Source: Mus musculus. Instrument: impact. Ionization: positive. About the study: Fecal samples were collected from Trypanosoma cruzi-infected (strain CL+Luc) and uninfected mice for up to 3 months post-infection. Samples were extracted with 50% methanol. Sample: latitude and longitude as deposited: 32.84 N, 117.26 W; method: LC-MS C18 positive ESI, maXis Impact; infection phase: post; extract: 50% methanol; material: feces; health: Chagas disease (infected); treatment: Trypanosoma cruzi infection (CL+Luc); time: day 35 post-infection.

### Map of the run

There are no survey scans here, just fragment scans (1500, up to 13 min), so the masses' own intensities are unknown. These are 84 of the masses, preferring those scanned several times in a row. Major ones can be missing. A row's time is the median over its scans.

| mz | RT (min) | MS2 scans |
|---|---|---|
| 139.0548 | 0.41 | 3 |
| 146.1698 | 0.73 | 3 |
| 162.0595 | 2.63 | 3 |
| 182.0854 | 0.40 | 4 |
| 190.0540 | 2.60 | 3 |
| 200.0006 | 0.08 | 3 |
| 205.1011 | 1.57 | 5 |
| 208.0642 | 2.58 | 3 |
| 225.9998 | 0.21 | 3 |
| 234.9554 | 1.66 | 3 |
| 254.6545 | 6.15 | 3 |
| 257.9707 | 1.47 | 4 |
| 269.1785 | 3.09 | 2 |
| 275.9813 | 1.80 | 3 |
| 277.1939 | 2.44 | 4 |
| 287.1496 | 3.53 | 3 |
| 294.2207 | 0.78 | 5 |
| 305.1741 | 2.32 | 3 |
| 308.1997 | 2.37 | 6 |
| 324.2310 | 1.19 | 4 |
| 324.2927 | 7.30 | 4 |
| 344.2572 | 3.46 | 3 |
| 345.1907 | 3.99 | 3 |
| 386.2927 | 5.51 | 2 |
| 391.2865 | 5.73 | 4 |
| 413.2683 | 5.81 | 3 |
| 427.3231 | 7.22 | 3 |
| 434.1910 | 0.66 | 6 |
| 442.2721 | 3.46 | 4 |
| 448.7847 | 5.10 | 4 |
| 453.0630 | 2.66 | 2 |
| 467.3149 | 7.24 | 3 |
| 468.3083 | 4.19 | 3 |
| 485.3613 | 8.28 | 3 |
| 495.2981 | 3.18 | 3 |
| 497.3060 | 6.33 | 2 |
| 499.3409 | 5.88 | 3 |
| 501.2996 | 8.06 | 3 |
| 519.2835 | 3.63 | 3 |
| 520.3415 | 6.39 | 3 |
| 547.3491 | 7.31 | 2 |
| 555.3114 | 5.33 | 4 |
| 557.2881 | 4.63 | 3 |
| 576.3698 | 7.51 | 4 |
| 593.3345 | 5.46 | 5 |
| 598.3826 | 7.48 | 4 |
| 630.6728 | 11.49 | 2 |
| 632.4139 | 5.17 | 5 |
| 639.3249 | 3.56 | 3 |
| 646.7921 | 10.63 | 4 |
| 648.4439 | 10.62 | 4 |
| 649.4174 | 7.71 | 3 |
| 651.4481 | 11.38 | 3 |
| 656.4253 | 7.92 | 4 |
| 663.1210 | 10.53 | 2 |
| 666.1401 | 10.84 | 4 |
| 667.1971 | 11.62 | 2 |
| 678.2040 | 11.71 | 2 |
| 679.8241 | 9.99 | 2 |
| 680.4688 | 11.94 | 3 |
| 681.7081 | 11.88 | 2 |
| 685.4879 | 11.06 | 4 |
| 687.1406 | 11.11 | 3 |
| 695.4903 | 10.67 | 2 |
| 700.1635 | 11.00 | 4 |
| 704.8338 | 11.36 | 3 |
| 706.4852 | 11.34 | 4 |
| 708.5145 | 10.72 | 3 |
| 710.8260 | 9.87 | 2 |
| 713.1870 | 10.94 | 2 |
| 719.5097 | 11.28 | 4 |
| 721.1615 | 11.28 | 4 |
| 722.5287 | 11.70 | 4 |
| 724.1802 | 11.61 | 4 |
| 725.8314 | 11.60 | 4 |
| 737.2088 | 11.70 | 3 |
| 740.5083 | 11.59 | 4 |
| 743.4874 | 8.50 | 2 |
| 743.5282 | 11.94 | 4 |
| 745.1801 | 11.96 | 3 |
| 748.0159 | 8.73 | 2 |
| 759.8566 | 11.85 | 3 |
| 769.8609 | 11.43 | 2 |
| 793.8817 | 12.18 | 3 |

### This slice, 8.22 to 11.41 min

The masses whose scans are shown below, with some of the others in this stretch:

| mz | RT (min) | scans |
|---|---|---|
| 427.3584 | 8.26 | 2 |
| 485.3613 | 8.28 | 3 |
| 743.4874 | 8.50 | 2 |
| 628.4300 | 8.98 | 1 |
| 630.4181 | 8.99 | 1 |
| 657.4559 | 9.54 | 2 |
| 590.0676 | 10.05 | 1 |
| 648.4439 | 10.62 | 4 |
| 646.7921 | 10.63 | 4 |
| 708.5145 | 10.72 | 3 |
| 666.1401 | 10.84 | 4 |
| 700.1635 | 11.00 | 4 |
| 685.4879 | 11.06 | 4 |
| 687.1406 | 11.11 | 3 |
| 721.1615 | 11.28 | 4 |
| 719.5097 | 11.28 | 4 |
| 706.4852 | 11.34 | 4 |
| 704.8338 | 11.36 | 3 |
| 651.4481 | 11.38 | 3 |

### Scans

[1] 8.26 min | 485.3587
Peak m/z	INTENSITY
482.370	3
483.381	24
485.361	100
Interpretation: Tentative composition C29H50NaO4+. This ion alone may not settle the call.

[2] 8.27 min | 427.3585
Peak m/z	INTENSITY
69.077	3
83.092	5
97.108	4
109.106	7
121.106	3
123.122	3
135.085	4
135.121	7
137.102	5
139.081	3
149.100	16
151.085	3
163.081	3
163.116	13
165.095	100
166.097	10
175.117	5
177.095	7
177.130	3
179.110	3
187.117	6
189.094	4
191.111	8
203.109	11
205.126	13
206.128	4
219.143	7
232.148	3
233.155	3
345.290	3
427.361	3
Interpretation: Tentative composition C29H47O2+. A better scan would help confirm this. Some main peaks are unassigned, so the spectrum may be mixed.

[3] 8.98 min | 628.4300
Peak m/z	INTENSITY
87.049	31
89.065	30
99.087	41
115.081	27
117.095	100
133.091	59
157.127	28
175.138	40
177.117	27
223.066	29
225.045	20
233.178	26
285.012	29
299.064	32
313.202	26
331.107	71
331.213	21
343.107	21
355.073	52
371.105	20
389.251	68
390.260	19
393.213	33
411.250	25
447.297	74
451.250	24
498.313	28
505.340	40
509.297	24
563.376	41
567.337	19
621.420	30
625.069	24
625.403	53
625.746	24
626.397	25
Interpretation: Reads as siloxane background ion. A better scan would help confirm this.

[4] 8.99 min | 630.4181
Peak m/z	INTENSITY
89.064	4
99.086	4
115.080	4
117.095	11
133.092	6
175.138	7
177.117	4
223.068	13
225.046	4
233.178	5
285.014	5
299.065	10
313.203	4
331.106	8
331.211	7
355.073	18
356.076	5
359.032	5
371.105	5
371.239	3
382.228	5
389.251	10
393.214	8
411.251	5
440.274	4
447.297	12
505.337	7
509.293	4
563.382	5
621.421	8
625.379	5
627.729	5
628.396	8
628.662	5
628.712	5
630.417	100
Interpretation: Reads as siloxane background ion. A better scan would help confirm this.

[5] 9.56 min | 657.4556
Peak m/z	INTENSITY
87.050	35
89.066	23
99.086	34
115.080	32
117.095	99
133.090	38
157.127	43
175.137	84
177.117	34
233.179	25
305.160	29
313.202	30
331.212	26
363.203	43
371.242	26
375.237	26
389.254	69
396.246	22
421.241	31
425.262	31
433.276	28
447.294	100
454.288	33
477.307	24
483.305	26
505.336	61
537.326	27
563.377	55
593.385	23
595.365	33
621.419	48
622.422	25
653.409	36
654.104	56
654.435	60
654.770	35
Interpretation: Tentative composition C34H66NaO10+. The call may need more than this one scan. Some main peaks are unassigned, so the spectrum may be mixed.

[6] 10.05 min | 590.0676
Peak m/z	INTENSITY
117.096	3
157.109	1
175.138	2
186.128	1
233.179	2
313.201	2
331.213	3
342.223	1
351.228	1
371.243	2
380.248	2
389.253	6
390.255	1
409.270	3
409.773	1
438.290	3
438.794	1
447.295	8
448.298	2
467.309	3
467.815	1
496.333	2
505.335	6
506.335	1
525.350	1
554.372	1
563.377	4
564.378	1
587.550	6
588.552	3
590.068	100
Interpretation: Reads as inorganic or metal-containing ion. A better scan would help confirm this.

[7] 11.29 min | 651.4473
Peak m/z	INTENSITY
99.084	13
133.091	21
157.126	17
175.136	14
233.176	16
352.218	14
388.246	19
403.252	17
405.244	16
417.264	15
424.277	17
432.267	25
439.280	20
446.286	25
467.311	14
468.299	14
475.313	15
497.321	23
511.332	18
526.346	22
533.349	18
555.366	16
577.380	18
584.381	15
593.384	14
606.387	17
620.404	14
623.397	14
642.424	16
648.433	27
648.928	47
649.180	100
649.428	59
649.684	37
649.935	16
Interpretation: Mass differences fit CH5N to 620.404, C2H7N to 606.387.

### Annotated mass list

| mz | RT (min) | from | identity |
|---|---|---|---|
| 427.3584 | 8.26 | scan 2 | tentatively C29H47O2+ (the spectrum may be mixed) |
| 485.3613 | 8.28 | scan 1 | tentatively C29H50NaO4+ |
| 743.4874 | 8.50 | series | probably a PEG-type polymer or detergent, one of a series 44.026 Da apart in neutral mass |
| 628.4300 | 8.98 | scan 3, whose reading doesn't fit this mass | probably a PEG-type polymer or detergent, one of a series 44.026 Da apart in neutral mass |
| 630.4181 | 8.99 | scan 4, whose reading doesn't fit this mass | unknown |
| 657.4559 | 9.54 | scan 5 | tentatively C34H66NaO10+ (the spectrum may be mixed), in a PEG-type series, so probably a contaminant |
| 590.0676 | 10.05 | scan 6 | probably an inorganic or metal-containing ion |
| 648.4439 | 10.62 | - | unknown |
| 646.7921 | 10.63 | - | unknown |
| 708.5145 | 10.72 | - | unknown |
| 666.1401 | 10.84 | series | probably a PEG-type polymer or detergent, one of a series 44.026 Da apart in neutral mass |
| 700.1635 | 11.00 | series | probably a PEG-type polymer or detergent, one of a series 44.026 Da apart in neutral mass |
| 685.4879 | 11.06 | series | probably a PEG-type polymer or detergent, one of a series 44.026 Da apart in neutral mass |
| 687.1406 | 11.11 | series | probably a PEG-type polymer or detergent, one of a series 44.026 Da apart in neutral mass |
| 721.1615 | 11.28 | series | probably a PEG-type polymer or detergent, one of a series 44.026 Da apart in neutral mass |
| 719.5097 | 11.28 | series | probably a PEG-type polymer or detergent, one of a series 44.026 Da apart in neutral mass |
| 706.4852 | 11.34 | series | probably a PEG-type polymer or detergent, one of a series 44.026 Da apart in neutral mass |
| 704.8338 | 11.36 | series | probably a PEG-type polymer or detergent, one of a series 44.026 Da apart in neutral mass |
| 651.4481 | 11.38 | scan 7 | unknown |